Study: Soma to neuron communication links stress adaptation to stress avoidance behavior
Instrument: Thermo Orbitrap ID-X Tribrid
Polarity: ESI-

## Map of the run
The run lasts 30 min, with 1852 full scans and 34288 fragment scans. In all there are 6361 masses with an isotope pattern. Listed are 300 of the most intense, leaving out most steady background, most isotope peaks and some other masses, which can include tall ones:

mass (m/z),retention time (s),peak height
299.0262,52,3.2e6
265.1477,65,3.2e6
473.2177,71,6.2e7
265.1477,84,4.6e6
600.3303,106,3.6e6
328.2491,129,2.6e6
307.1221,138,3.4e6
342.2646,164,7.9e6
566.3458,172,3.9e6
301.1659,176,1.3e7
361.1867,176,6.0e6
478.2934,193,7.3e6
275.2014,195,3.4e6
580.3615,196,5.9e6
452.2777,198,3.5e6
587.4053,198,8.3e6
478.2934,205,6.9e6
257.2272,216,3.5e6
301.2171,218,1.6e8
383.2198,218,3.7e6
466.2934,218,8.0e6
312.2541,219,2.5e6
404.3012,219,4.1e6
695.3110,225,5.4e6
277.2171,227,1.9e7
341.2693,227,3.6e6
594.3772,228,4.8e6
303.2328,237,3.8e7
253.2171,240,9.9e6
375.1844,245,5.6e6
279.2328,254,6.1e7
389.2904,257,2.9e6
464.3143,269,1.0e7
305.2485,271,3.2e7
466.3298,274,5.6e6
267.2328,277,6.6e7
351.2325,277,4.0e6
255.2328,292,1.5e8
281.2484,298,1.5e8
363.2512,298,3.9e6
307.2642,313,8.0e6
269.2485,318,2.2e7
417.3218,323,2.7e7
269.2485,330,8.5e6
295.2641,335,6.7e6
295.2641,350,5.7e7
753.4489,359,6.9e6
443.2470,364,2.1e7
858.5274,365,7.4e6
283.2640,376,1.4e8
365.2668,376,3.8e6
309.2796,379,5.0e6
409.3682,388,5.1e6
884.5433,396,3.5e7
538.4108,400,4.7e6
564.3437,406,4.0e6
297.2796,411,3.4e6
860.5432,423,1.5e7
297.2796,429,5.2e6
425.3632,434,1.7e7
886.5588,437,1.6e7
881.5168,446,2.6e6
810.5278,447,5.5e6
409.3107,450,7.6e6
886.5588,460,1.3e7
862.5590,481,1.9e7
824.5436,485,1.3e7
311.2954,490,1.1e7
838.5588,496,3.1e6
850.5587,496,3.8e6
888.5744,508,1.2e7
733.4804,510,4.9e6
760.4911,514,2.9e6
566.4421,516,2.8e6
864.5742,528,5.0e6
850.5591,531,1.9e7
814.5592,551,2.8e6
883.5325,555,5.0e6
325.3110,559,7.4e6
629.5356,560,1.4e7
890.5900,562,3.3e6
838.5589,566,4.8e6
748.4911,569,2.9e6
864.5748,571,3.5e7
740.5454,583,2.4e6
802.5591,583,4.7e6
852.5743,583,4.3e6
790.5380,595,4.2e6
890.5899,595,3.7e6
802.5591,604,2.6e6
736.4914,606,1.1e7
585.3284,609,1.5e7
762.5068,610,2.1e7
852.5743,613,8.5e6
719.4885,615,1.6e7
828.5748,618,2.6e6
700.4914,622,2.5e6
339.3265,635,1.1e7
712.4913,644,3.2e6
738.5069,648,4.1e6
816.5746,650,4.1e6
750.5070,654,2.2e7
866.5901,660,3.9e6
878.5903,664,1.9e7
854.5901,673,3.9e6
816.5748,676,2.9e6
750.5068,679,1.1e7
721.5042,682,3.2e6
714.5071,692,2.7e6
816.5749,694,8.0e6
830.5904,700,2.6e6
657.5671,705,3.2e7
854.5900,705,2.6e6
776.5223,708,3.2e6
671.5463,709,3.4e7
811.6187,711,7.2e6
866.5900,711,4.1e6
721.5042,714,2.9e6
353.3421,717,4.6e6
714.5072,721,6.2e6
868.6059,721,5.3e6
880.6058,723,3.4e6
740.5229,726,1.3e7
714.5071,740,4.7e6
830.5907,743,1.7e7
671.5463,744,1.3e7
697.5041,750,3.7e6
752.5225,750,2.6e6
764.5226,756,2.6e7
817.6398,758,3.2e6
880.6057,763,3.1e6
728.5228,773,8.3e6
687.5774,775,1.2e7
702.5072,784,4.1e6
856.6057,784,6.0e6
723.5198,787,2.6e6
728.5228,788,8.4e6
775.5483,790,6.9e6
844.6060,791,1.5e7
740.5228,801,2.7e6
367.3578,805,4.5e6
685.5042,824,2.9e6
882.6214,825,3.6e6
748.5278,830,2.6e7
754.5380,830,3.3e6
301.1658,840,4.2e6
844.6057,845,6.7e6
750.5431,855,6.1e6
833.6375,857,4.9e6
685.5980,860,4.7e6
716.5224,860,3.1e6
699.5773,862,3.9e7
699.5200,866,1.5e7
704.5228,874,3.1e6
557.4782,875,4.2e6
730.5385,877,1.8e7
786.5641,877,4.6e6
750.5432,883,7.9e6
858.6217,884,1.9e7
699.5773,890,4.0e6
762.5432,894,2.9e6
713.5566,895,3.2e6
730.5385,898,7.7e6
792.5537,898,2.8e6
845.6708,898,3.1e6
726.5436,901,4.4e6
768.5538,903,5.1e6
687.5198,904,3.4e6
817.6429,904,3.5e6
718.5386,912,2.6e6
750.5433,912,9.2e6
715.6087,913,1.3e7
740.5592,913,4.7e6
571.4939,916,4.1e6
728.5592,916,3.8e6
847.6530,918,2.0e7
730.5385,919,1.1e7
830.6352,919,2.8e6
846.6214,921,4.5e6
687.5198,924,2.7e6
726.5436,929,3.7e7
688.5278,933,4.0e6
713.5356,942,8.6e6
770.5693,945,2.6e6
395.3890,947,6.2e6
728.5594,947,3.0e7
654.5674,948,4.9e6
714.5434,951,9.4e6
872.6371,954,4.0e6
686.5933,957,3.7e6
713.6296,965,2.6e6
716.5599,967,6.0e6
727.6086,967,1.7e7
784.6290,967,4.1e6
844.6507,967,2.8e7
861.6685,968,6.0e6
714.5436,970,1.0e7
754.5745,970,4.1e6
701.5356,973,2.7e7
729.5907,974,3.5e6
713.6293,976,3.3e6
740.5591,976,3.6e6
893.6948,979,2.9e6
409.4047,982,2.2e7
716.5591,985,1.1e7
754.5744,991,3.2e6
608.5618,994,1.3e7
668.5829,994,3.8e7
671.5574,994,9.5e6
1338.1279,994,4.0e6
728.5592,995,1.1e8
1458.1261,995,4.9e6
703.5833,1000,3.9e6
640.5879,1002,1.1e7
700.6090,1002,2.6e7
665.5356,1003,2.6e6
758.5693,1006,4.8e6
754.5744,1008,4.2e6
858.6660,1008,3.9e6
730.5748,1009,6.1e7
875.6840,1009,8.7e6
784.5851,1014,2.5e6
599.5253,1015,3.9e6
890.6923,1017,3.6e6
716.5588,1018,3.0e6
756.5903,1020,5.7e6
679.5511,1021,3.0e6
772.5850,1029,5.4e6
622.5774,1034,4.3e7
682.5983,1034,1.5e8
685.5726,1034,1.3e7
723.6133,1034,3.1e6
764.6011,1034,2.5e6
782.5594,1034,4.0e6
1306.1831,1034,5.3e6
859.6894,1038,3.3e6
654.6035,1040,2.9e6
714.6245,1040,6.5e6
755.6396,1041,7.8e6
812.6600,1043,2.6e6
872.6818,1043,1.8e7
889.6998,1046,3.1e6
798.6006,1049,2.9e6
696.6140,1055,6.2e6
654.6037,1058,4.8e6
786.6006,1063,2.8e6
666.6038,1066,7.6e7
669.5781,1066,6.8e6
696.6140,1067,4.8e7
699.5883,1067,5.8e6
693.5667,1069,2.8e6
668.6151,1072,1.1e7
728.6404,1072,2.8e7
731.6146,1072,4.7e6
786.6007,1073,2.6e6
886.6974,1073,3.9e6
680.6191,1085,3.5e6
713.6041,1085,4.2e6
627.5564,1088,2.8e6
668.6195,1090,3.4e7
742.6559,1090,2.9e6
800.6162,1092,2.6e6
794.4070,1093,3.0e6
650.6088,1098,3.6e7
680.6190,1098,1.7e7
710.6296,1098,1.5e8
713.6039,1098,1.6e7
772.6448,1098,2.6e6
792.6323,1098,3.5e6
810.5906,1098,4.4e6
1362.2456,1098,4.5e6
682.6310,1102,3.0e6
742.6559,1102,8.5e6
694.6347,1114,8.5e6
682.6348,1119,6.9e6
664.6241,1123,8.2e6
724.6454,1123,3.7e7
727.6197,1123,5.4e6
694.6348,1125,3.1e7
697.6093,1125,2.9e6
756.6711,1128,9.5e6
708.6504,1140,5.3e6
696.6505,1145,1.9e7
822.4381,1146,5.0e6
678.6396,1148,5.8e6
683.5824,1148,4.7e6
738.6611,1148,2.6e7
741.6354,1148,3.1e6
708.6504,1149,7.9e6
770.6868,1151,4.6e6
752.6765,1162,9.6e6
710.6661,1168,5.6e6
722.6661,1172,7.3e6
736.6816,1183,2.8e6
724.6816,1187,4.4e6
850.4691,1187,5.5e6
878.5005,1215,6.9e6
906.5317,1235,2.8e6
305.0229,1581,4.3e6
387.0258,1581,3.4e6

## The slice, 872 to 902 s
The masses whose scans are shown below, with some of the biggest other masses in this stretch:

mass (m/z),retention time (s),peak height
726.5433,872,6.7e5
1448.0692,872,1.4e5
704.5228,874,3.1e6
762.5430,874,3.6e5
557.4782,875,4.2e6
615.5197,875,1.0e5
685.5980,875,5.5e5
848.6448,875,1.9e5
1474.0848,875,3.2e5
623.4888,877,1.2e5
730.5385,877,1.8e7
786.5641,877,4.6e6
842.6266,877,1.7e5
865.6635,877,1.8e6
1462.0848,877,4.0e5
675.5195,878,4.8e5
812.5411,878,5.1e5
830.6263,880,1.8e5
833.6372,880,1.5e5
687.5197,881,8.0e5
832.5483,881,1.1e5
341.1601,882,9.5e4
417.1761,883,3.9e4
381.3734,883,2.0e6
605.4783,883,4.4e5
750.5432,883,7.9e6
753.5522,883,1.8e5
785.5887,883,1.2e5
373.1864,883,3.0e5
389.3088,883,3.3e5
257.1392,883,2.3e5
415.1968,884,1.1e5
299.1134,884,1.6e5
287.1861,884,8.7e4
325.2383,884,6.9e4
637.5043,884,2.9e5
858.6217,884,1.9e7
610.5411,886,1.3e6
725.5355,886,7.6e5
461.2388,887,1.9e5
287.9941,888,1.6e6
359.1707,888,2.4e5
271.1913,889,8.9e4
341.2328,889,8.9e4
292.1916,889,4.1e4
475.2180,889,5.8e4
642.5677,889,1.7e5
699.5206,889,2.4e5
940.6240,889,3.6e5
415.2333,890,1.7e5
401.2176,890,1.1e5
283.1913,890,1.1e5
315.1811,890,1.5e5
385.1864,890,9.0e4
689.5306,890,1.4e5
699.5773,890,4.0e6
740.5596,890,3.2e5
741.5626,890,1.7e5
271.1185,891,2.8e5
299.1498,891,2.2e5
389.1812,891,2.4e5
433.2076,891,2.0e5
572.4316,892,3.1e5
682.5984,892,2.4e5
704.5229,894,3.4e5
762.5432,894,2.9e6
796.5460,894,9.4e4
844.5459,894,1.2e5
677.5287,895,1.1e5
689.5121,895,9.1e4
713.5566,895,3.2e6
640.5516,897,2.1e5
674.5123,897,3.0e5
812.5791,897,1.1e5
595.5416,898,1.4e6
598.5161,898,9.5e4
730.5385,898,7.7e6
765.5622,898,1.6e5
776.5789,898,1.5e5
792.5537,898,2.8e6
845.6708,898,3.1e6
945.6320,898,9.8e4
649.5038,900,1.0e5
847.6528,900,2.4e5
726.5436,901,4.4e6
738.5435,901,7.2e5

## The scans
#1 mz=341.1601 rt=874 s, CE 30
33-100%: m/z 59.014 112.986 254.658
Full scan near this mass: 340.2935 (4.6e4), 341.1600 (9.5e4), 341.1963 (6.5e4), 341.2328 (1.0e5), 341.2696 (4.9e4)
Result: Best ion formula, uncertain: C17H25O7-. A better scan would help confirm this. The spectrum may be mixed.

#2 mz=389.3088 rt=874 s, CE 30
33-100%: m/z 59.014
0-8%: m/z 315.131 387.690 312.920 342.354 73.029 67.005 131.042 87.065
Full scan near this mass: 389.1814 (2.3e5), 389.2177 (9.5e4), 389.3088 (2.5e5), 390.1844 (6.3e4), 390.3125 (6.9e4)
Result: Candidate ion formulas, none certain: C22H45O3S-, score 0.37. The spectrum may be mixed.

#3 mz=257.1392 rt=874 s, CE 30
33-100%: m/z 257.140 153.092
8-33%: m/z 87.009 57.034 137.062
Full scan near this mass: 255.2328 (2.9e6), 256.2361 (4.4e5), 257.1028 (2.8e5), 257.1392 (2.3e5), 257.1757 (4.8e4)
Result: Best ion formula, uncertain: C13H21O5-. Confidence 0.89. The spectrum may be mixed.
Peak assignments: 257.140 C13H21O5- (precursor); 153.092 C9H13O2-; 87.009 C3H3O3-; 57.034 C3H5O-

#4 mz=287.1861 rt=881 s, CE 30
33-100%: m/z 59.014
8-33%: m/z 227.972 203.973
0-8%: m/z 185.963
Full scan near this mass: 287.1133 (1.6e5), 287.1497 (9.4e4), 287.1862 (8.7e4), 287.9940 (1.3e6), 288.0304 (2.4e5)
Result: Best ion formula, uncertain: C15H27O5-. This ion alone may not settle the call. Confidence 0.83. The spectrum may be mixed.
Peak assignments: 59.014 C2H3O2-

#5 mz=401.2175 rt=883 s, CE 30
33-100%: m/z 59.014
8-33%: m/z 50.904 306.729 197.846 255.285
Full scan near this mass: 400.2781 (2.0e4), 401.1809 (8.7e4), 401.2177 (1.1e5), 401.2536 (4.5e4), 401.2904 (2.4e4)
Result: The ion is C20H33O8-. Confidence 0.90.
Peak assignments: 59.014 C2H3O2-

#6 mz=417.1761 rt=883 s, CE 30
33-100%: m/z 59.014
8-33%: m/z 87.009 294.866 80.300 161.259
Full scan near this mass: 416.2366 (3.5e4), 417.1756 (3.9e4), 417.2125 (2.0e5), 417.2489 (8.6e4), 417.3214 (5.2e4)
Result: The ion is C19H29O10-. Confidence 0.92. The spectrum may be mixed.
Peak assignments: 87.009 C3H3O3-; 59.014 C2H3O2-

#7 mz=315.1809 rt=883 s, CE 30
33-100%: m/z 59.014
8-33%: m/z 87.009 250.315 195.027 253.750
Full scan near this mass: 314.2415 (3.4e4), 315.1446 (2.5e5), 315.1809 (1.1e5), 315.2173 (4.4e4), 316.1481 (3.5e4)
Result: The ion is C16H27O6-. Confidence 0.97.
Peak assignments: 87.009 C3H3O3-; 59.014 C2H3O2-

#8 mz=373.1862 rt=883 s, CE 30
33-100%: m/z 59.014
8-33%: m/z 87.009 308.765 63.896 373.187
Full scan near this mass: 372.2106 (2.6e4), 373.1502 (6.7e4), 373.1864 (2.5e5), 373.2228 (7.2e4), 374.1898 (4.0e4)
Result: The ion is C18H29O8-. Confidence 0.97.
Peak assignments: 373.187 C18H29O8- (precursor); 87.009 C3H3O3-; 59.014 C2H3O2-

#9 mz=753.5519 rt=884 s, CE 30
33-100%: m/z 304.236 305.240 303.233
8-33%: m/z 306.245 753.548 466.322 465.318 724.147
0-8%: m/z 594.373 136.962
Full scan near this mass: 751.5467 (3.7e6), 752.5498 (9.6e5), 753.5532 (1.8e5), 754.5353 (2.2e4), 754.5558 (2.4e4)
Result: Tentatively the lipid PE-Cer 38:1;O3 (C40H81N2O7P, [M+Na-2H]-). This ion alone may not settle the call. Confidence 0.67.
Peak assignments: 753.548 C40H79N2NaO7P- (precursor); 303.233 C20H31O2-

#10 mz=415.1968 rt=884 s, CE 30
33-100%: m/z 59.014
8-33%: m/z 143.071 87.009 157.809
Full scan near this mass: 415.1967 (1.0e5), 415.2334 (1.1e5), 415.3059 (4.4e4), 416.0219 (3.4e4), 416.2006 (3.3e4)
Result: Best ion formula, uncertain: C20H31O9-. Confidence 0.71. The spectrum may be mixed.
Peak assignments: 143.071 C7H11O3-; 87.009 C3H3O3-; 59.014 C2H3O2-

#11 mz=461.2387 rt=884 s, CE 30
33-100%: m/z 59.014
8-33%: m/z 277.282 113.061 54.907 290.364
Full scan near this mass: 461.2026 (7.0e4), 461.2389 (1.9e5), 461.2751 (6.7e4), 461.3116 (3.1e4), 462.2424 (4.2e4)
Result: Best ion formula, uncertain: C22H37O10-. Confidence 0.67.
Peak assignments: 113.061 C6H9O2-; 59.014 C2H3O2-

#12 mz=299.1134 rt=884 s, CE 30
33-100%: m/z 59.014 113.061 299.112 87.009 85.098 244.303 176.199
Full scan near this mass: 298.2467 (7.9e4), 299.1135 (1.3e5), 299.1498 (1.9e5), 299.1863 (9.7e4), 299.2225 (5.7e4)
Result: Best ion formula, uncertain: C14H19O7-. A better scan would help confirm this. Confidence 0.83. The spectrum may be mixed.
Peak assignments: 299.112 C14H19O7- (precursor); 113.061 C6H9O2-; 87.009 C3H3O3-; 59.014 C2H3O2-

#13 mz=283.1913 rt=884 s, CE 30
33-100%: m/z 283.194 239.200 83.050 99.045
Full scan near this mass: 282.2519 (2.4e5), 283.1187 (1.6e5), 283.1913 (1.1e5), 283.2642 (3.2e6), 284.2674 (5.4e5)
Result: Likely formula C16H28O4 ([M-H]-, ion C16H27O4-). Confidence 0.75. The spectrum may be mixed.
Peak assignments: 283.194 C16H27O4- (precursor); 99.045 C5H7O2-; 83.050 C5H7O-

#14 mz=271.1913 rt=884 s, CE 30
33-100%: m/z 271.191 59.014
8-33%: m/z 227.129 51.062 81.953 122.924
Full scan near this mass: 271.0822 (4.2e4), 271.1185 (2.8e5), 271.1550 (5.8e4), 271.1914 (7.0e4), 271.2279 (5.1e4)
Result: Best ion formula, uncertain: C15H27O4-. The spectrum may be mixed.

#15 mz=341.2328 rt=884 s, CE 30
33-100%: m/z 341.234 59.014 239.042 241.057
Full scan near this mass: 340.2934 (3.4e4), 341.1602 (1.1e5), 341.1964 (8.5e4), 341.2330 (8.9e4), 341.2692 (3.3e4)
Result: Best ion formula, uncertain: C19H33O5-. The spectrum may be mixed.

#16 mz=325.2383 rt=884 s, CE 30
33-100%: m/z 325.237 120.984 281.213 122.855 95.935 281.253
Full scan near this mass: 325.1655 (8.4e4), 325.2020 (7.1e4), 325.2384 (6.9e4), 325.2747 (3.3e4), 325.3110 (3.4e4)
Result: Best ion formula, uncertain: C19H33O4-. A better scan would help confirm this. The spectrum may be mixed.

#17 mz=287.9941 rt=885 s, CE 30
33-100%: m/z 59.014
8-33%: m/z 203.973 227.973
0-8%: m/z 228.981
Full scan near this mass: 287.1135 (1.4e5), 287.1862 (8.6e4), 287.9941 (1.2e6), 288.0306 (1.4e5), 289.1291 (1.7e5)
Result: Precursor loses C2H4O2 to 227.973. Candidate ion formulas, none certain: C8H8N3O5P2-, score 0.46; C6H11NO8PS-, score 0.17.

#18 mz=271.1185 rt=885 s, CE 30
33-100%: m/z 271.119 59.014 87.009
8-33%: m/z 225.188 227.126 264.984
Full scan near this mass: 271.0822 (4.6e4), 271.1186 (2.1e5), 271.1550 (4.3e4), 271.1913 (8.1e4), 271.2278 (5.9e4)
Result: Best ion formula, uncertain: C13H19O6-. A better scan would help confirm this. Confidence 0.72. The spectrum may be mixed.
Peak assignments: 271.119 C13H19O6- (precursor); 87.009 C3H3O3-; 59.014 C2H3O2-

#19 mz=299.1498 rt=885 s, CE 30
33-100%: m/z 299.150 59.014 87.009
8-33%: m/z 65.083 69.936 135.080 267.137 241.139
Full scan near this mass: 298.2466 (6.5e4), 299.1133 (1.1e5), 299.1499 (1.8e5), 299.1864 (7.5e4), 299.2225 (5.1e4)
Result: The ion is C15H23O6-. A better scan would help confirm this. The spectrum may be mixed.

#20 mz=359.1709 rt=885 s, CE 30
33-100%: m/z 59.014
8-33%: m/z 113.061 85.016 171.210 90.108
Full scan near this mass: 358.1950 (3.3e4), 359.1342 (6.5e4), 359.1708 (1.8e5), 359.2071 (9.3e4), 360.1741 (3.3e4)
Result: Best ion formula, uncertain: C17H27O8-. Confidence 0.90.
Peak assignments: 113.061 C6H9O2-; 59.014 C2H3O2-

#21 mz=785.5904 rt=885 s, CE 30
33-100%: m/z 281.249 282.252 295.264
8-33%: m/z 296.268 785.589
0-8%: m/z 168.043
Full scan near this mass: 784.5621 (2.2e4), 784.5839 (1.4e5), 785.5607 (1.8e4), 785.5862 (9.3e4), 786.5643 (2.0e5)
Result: Likely the lipid PC 36:2 (C44H84NO8P, [M-H]-). The selected precursor is its M+1 isotope peak. Confidence 0.86.

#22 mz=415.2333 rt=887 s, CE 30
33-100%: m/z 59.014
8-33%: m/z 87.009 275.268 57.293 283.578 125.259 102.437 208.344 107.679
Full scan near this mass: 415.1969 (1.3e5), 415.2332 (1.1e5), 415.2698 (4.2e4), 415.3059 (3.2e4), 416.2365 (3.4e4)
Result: Best ion formula, uncertain: C21H35O8-. Some main peaks are unassigned, so the spectrum may be mixed. The spectrum may be mixed.

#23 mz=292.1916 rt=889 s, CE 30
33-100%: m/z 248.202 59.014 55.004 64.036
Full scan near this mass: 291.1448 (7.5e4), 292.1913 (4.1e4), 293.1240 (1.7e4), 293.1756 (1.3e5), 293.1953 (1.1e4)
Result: Likely formula C17H27NO3 ([M-H]-, ion C17H26NO3-). Confidence 0.72.
Peak assignments: 248.202 C16H26NO- (CO2 lost); 59.014 C2H3O2-

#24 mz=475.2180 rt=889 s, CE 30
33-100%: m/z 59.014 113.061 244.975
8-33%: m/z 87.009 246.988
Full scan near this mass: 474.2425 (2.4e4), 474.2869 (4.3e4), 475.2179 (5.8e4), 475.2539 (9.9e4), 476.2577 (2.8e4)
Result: Best ion formula, uncertain: C22H35O11-. A better scan would help confirm this. Confidence 0.77. The spectrum may be mixed.
Peak assignments: 113.061 C6H9O2-; 87.009 C3H3O3-; 59.014 C2H3O2-

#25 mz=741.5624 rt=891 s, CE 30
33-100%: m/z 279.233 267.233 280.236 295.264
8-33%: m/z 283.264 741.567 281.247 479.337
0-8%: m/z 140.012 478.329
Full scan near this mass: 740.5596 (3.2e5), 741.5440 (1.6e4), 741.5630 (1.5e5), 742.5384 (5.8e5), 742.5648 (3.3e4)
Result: Best ion formula, uncertain: C42H79NO7P-.

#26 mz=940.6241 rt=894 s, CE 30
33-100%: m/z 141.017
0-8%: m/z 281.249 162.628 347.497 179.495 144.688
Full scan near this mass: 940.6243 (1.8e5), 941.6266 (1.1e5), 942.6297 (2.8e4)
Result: Best ion formula, uncertain: C49H92NNaO12P-. This ion alone may not settle the call. Confidence 0.66.
Peak assignments: 281.249 C18H33O2-; 141.017 C4H6NaO4-

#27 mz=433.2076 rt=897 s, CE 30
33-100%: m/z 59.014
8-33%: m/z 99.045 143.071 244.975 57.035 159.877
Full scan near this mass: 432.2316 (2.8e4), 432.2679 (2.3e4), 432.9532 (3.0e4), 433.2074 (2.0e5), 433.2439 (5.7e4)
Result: Best ion formula, uncertain: C20H33O10-. A better scan would help confirm this. Confidence 0.86.
Peak assignments: 143.071 C7H11O3-; 99.045 C5H7O2-; 59.014 C2H3O2-; 57.035 C3H5O-

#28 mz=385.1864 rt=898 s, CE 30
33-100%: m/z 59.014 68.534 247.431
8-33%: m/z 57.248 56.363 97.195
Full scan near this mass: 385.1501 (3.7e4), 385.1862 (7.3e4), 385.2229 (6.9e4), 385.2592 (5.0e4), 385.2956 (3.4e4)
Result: Best ion formula, uncertain: C19H29O8-. A better scan would help confirm this. Some main peaks are unassigned, so the spectrum may be mixed. The spectrum may be mixed.

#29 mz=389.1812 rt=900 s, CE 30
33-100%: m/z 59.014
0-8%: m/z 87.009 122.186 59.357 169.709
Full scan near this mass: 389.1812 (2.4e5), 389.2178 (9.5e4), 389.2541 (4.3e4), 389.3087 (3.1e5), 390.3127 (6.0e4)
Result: Best ion formula, uncertain: C18H29O9-. Confidence 0.67. The spectrum may be mixed.
Peak assignments: 87.009 C3H3O3-; 59.014 C2H3O2-

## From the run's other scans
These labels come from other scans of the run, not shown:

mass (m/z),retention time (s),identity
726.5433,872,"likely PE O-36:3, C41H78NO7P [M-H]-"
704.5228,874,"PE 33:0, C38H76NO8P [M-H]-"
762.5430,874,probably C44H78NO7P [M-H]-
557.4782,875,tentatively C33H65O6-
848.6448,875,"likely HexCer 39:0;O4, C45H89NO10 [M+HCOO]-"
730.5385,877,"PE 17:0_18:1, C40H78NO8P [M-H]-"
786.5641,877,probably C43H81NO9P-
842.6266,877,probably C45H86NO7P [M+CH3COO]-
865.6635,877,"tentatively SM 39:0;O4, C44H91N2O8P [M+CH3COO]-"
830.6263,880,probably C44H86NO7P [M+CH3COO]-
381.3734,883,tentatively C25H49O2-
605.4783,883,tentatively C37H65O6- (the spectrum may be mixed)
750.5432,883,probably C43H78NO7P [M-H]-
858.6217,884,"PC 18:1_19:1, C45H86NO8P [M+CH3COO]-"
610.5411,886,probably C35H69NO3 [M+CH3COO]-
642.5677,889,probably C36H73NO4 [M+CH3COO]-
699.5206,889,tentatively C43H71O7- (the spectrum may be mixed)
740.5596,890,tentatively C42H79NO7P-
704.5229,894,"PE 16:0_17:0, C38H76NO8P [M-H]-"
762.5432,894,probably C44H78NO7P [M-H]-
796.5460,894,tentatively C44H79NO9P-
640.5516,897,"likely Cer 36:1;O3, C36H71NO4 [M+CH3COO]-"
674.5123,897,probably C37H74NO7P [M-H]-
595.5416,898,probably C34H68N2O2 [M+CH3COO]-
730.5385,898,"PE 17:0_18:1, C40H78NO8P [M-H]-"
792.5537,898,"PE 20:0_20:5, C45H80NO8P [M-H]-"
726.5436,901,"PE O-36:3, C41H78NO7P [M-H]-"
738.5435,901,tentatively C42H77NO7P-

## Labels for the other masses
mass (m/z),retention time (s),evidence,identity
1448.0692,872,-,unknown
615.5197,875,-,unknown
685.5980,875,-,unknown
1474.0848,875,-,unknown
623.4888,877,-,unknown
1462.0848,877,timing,probably [2M-H]- of the molecule that gives 730.5385 (PE 17:0_18:1)
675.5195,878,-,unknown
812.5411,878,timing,probably [M-H+CH3COONa]- of the molecule that gives 730.5385 (PE 17:0_18:1)
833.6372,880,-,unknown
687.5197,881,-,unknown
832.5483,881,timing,probably [M-H+CH3COONa]- of the molecule that gives 750.5432 (C43H78NO7P)
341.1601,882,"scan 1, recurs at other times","tentatively C17H25O7- (the spectrum may be mixed) (perhaps background, or a peak's tail)"
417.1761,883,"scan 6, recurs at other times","C19H29O10- (the spectrum may be mixed) (perhaps background, or a peak's tail)"
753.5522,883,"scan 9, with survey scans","probably an isotope peak of 750.5432, and not the ion that its scan alone suggests"
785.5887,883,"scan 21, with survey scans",probably an isotope peak of 784.5844
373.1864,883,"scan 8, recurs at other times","C18H29O8- (perhaps background, or a peak's tail)"
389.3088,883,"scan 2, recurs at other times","unknown (perhaps background, or a peak's tail)"
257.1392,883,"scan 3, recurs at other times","tentatively C13H21O5- (the spectrum may be mixed) (perhaps background, or a peak's tail)"
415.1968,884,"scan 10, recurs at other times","tentatively C20H31O9- (the spectrum may be mixed) (perhaps background, or a peak's tail)"
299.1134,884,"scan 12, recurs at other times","tentatively C14H19O7- (the spectrum may be mixed) (perhaps background, or a peak's tail)"
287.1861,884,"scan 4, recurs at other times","tentatively C15H27O5- (the spectrum may be mixed) (perhaps background, or a peak's tail)"
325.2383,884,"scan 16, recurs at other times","tentatively C19H33O4- (the spectrum may be mixed) (perhaps background, or a peak's tail)"
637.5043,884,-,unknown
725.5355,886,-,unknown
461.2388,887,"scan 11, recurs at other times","tentatively C22H37O10- (perhaps background, or a peak's tail)"
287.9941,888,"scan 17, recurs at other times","unknown (perhaps background, or a peak's tail)"
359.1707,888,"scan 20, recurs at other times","tentatively C17H27O8- (perhaps background, or a peak's tail)"
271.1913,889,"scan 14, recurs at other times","tentatively C15H27O4- (the spectrum may be mixed) (perhaps background, or a peak's tail)"
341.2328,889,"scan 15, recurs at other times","tentatively C19H33O5- (the spectrum may be mixed) (perhaps background, or a peak's tail)"
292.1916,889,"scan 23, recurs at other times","probably C17H27NO3 [M-H]- (perhaps background, or a peak's tail)"
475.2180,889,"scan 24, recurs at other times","tentatively C22H35O11- (the spectrum may be mixed) (perhaps background, or a peak's tail)"
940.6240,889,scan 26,tentatively C49H92NNaO12P-
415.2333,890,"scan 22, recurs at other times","tentatively C21H35O8- (the spectrum may be mixed) (perhaps background, or a peak's tail)"
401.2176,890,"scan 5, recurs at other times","C20H33O8- (perhaps background, or a peak's tail)"
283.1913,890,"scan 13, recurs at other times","probably C16H28O4 [M-H]- (the spectrum may be mixed) (perhaps background, or a peak's tail)"
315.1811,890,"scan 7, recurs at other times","C16H27O6- (perhaps background, or a peak's tail)"
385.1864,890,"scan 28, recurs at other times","tentatively C19H29O8- (the spectrum may be mixed) (perhaps background, or a peak's tail)"
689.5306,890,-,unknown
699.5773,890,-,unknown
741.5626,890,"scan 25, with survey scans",probably an isotope peak of 740.5596
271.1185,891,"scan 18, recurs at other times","tentatively C13H19O6- (the spectrum may be mixed) (perhaps background, or a peak's tail)"
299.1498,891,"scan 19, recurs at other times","probably C15H23O6- (the spectrum may be mixed) (perhaps background, or a peak's tail)"
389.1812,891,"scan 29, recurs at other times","tentatively C18H29O9- (the spectrum may be mixed) (perhaps background, or a peak's tail)"
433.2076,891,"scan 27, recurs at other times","tentatively C20H33O10- (perhaps background, or a peak's tail)"
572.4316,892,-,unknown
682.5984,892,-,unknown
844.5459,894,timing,probably [M-H+CH3COONa]- of the molecule that gives 762.5432 (C44H78NO7P)
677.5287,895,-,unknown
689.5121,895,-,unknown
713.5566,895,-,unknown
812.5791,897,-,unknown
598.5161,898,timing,probably [M+NO3]- of the molecule that gives 595.5416 (C34H68N2O2)
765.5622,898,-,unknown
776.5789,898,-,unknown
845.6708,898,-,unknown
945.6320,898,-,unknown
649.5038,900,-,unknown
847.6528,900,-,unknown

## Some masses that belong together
- At 877 s, 3 masses probably come from one molecule, PE 17:0_18:1 (C40H78NO8P): 730.5385 [M-H]-, 812.5411 [M-H+CH3COONa]- and 1462.0848 [2M-H]-.
- At 883 s, 2 masses probably come from one molecule, C43H78NO7P: 750.5432 [M-H]- and 832.5483 [M-H+CH3COONa]-.
- At 894 s, 2 masses probably come from one molecule, C44H78NO7P: 762.5432 [M-H]- and 844.5459 [M-H+CH3COONa]-.
- At 898 s, 2 masses probably come from one molecule, C34H68N2O2: 595.5416 [M+CH3COO]- and 598.5161 [M+NO3]-.